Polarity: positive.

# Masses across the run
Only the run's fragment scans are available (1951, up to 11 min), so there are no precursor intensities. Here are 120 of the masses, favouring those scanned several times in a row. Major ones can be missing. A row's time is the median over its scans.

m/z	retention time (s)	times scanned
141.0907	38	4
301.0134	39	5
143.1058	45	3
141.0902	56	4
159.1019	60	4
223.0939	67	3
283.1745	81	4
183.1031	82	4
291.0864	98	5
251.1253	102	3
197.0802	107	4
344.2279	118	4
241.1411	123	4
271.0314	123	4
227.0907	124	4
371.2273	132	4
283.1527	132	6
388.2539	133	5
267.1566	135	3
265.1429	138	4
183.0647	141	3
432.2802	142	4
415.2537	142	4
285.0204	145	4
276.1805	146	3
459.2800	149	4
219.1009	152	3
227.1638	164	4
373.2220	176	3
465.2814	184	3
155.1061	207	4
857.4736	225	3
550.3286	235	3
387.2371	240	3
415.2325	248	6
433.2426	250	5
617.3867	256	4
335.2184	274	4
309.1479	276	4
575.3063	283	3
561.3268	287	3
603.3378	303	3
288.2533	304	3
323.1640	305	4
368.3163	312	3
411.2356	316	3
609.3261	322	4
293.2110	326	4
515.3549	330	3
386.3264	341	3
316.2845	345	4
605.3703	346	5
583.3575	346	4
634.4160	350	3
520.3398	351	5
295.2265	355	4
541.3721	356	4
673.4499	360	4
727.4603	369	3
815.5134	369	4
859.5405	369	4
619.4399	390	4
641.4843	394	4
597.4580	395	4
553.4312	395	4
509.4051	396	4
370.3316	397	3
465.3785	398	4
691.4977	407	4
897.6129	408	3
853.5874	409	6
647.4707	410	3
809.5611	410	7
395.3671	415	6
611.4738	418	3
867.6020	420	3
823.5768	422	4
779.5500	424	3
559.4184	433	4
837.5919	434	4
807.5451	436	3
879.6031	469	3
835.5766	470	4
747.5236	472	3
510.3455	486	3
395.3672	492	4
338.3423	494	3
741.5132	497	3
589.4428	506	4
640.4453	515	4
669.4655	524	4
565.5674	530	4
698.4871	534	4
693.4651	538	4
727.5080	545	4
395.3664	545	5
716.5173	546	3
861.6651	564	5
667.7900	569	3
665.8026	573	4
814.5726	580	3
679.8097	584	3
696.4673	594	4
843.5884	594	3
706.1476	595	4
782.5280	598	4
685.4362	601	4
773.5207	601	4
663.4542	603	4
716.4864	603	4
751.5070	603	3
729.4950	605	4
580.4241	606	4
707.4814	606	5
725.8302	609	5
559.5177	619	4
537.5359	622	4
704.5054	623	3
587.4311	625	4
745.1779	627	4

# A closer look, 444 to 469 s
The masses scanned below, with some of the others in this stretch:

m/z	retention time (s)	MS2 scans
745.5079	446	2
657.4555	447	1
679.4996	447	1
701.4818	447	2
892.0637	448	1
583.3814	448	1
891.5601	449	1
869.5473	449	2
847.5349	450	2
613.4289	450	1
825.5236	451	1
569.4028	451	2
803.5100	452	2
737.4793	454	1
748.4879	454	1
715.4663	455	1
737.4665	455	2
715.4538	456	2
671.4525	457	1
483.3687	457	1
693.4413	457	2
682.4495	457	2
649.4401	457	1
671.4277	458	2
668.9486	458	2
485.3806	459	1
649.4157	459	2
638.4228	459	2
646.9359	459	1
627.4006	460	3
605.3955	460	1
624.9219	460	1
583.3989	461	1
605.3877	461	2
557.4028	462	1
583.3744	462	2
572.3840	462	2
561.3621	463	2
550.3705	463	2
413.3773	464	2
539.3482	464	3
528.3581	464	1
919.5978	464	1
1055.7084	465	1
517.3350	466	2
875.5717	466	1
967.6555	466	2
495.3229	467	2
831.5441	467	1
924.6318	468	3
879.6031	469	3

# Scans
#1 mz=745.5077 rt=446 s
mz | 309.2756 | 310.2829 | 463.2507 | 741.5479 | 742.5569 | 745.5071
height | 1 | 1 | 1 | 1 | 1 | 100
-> Ion formula C38H74NaO12+; adduct and structure open. A better scan would help confirm this.

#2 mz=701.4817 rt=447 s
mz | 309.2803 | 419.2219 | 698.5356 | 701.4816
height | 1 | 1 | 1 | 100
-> Likely CCCCCCCCC=CCCCCCCCC(=O)OCCOCCOCCOCCOCCOCCOCCOCCOCCO or a close isomer (C36H70O11, [M+Na]+).

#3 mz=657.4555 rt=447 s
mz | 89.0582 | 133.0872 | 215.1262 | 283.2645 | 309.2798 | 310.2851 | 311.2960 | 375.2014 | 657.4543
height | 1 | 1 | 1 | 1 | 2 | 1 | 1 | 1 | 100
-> Tentative composition C34H66NaO10+. A better scan would help confirm this.

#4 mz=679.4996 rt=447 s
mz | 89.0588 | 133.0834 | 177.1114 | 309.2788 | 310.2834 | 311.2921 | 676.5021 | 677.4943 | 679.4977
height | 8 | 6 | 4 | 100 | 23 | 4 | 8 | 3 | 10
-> Elutes with scan 2, and the two masses fit one molecule, C36H70O11, as [M+Na]+ there and [M+H]+ here. The ion is then C36H71O11+.

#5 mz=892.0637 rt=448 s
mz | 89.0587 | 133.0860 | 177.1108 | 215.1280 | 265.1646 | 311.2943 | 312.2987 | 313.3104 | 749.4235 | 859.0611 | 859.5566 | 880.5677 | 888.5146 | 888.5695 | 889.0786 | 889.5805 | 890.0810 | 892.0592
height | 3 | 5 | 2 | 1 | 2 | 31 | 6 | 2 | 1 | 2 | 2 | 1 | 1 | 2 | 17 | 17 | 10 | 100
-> Small ions: 133.0860 C6H13O3+, 89.0587 C4H9O2+. Commonly read as 133.0860 (polyethylene glycol unit), though other structures fit.

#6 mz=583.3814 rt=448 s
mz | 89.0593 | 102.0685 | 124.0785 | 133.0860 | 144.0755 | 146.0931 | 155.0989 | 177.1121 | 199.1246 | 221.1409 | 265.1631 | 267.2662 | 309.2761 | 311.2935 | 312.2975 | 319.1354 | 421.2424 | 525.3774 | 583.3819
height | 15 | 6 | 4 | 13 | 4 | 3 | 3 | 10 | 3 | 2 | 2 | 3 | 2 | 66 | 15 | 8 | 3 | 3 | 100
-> Tentative composition C30H56NaO9+.
Structure candidates for C30H56O9 [M+Na]+, most likely first: 0.19 CCCCCCCCC=CCCCCCCCC(=O)OCCOCCOCCOCCOCCOCC(=O)O (in silico); 0.81 other

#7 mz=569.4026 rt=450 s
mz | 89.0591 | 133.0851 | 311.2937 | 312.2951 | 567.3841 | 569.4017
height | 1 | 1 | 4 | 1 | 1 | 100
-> Tentative composition C30H58NaO8+. A better scan would help confirm this.
Structure candidates for C30H58O8 [M+Na]+, most likely first: 0.26 CCCCCCCCC=CCCCCCCCC(=O)OCCOCCOCCOCCOCCOCCO; 0.74 other

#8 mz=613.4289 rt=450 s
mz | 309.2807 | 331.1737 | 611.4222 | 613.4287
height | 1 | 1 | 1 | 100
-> Tentative composition C32H62NaO9+. A better scan would help confirm this.

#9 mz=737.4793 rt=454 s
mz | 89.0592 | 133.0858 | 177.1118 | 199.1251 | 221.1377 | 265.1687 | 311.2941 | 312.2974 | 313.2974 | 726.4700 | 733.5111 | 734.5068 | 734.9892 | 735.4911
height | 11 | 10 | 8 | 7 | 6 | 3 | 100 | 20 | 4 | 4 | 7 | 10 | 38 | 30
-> Small ions: 133.0858 C6H13O3+, 89.0592 C4H9O2+.

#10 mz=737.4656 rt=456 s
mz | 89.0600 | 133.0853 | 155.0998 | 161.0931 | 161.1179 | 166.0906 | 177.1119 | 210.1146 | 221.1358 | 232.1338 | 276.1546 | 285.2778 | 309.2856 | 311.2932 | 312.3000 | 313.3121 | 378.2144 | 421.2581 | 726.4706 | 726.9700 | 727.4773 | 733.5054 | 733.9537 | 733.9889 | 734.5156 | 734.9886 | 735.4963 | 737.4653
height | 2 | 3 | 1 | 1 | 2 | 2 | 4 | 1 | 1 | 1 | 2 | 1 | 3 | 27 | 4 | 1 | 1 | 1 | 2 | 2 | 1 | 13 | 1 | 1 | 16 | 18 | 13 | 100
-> Small ions: 133.0853 C6H13O3+, 89.0600 C4H9O2+.

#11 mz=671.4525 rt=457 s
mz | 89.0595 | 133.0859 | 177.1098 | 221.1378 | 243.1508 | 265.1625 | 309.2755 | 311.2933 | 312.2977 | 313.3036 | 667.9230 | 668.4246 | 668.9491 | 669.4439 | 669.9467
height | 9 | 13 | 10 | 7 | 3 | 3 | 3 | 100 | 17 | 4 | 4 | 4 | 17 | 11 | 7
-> Small ions: 133.0859 C6H13O3+, 89.0595 C4H9O2+.

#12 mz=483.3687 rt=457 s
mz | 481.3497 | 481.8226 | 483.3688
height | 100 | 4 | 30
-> Tentative composition C28H51O6+. A better scan would help confirm this.

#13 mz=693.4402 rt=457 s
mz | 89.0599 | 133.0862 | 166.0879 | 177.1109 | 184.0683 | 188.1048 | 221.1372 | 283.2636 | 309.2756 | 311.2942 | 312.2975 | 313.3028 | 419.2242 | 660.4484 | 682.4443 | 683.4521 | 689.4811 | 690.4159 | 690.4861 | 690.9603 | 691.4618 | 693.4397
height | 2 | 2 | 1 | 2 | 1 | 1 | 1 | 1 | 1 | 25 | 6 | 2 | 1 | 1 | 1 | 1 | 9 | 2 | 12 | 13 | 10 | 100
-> Small ions: 133.0862 C6H13O3+, 89.0599 C4H9O2+.

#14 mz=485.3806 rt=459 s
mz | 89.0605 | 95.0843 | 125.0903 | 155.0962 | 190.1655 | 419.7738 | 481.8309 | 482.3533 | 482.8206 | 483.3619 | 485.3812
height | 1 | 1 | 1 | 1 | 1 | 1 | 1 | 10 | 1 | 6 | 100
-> Tentative composition C26H54NaO6+. A better scan would help confirm this.

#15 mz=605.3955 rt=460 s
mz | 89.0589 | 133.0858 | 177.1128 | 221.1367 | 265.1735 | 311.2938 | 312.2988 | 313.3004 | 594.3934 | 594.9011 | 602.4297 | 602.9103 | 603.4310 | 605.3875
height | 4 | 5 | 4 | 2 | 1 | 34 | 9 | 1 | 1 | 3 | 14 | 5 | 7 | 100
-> Small ions: 133.0858 C6H13O3+, 89.0589 C4H9O2+.

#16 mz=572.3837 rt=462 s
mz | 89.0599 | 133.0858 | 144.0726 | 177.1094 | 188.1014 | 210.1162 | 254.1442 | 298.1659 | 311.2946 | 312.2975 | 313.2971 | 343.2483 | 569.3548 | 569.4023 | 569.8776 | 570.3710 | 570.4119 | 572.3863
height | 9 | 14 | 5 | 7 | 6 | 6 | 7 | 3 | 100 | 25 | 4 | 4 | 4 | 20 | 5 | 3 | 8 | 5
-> Small ions: 133.0858 C6H13O3+, 89.0599 C4H9O2+.

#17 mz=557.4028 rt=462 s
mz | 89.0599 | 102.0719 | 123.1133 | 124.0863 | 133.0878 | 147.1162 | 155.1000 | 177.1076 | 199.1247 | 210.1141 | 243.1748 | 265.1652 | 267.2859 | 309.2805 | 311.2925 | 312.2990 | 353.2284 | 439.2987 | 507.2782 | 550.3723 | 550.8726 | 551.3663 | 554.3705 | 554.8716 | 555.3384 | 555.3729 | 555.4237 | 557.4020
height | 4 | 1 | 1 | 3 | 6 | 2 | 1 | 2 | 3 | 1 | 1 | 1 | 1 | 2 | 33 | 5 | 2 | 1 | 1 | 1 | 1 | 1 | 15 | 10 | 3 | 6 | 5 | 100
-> Small ions: 124.0863 C6H10N3+, 89.0599 C4H9O2+.

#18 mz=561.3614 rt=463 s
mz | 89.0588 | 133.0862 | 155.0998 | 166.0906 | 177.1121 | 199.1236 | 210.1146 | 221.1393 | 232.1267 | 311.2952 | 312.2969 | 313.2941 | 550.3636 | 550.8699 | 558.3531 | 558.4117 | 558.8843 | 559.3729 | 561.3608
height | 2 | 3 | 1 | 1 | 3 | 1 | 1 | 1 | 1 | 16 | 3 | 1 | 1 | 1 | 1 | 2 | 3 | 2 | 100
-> Small ions: 133.0862 C6H13O3+, 89.0588 C4H9O2+. Commonly read as 133.0862 (polyethylene glycol unit), though other structures fit.

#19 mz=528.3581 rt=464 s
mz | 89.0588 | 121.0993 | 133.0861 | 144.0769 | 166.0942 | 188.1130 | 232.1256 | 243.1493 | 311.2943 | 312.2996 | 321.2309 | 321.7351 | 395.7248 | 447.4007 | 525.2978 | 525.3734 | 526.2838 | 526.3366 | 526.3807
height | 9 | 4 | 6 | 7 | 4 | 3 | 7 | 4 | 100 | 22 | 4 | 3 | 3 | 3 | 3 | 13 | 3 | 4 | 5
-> Small ions: 133.0861 C6H13O3+, 89.0588 C4H9O2+.

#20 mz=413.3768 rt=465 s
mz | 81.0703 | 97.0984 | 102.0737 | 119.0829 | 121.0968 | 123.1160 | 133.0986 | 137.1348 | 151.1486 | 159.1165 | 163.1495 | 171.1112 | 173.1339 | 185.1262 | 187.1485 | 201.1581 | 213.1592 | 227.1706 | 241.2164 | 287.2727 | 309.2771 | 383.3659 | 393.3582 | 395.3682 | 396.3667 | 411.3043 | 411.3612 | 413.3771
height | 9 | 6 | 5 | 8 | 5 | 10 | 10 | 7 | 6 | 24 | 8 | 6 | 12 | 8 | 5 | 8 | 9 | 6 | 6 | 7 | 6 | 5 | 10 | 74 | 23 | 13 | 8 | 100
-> Ion formula C29H49O+; adduct and structure open.

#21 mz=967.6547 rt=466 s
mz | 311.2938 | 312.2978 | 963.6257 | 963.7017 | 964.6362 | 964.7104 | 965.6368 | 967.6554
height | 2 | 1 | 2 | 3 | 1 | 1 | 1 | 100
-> Tentative composition C48H96NaO17+. This ion alone may not settle the call.

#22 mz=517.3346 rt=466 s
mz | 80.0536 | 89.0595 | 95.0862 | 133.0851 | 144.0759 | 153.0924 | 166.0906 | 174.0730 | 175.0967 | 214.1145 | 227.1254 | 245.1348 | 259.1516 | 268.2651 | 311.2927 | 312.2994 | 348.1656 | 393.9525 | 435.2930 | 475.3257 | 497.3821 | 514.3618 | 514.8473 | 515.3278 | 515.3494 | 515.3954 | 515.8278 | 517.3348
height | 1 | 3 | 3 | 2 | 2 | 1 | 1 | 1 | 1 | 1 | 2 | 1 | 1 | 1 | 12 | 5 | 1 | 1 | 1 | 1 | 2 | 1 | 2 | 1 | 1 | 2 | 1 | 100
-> Tentative composition C27H49O9+. A better scan would help confirm this.

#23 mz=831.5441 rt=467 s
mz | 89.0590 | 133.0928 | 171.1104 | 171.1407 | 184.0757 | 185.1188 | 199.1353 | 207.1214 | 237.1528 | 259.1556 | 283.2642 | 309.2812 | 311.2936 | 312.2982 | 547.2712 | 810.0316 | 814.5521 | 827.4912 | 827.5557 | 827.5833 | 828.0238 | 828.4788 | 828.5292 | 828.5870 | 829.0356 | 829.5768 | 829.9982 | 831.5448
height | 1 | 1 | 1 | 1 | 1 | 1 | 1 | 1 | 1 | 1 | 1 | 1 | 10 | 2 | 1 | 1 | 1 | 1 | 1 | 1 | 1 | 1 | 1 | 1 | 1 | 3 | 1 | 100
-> Small ions: 89.0590 C4H9O2+.

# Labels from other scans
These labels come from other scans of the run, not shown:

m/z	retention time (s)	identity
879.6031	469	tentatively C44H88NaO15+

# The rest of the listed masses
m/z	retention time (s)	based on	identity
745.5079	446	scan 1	probably C38H74NaO12+, in a PEG-type series, so probably a contaminant
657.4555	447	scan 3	tentatively C34H66NaO10+, in a PEG-type series, so probably a contaminant
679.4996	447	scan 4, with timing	probably [M+H]+ of the molecule that gives 701.4818 (C36H70O11), usually a lab contaminant
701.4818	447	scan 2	likely CCCCCCCCC=CCCCCCCCC(=O)OCCOCCOCCOCCOCCOCCOCCOCCOCCO or an isomer, C36H70O11 [M+Na]+, usually a lab contaminant
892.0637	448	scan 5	not assigned
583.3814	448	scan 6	tentatively C30H56NaO9+
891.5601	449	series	probably a PEG-type polymer or detergent, one of a series with steps of C2H4O
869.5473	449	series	probably a PEG-type polymer or detergent, one of a series with steps of C2H4O
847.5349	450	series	probably a PEG-type polymer or detergent, one of a series with steps of C2H4O
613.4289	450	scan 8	tentatively C32H62NaO9+, in a PEG-type series, so probably a contaminant
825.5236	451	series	probably a PEG-type polymer or detergent, one of a series with steps of C2H4O
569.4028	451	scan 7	tentatively C30H58NaO8+, in a PEG-type series, so probably a contaminant
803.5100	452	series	probably a PEG-type polymer or detergent, one of a series with steps of C2H4O
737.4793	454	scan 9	not assigned
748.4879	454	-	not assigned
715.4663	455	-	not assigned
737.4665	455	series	probably a PEG-type polymer or detergent, one of a series with steps of C2H4O
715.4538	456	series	probably a PEG-type polymer or detergent, one of a series with steps of C2H4O
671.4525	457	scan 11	not assigned
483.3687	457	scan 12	tentatively C28H51O6+
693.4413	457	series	probably a PEG-type polymer or detergent, one of a series with steps of C2H4O
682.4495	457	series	probably a PEG-type polymer or detergent, one of a series with steps of C2H4O
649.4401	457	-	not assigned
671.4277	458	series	probably a PEG-type polymer or detergent, one of a series with steps of C2H4O
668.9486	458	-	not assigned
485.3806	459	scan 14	tentatively C26H54NaO6+
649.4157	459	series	probably a PEG-type polymer or detergent, one of a series with steps of C2H4O
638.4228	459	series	probably a PEG-type polymer or detergent, one of a series with steps of C2H4O
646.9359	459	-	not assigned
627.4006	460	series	probably a PEG-type polymer or detergent, one of a series with steps of C2H4O
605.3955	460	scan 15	not assigned
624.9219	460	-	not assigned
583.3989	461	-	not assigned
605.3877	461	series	probably a PEG-type polymer or detergent, one of a series with steps of C2H4O
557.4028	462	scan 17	not assigned
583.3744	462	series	probably a PEG-type polymer or detergent, one of a series with steps of C2H4O
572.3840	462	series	probably a PEG-type polymer or detergent, one of a series with steps of C2H4O
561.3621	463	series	probably a PEG-type polymer or detergent, one of a series with steps of C2H4O
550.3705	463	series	probably a PEG-type polymer or detergent, one of a series with steps of C2H4O
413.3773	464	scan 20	probably C29H49O+
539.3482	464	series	probably a PEG-type polymer or detergent, one of a series with steps of C2H4O
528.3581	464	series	probably a PEG-type polymer or detergent, one of a series with steps of C2H4O
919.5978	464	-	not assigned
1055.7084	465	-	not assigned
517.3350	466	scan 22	tentatively C27H49O9+, in a PEG-type series, so probably a contaminant
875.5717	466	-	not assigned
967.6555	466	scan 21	tentatively C48H96NaO17+
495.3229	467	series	probably a PEG-type polymer or detergent, one of a series with steps of C2H4O
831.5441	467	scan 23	not assigned
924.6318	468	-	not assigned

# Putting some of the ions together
- At 447 s, 2 masses probably come from one molecule, likely CCCCCCCCC=CCCCCCCCC(=O)OCCOCCOCCOCCOCCOCCOCCOCCOCCO or an isomer (C36H70O11), usually a lab contaminant: 701.4818 [M+Na]+ and 679.4996 [M+H]+.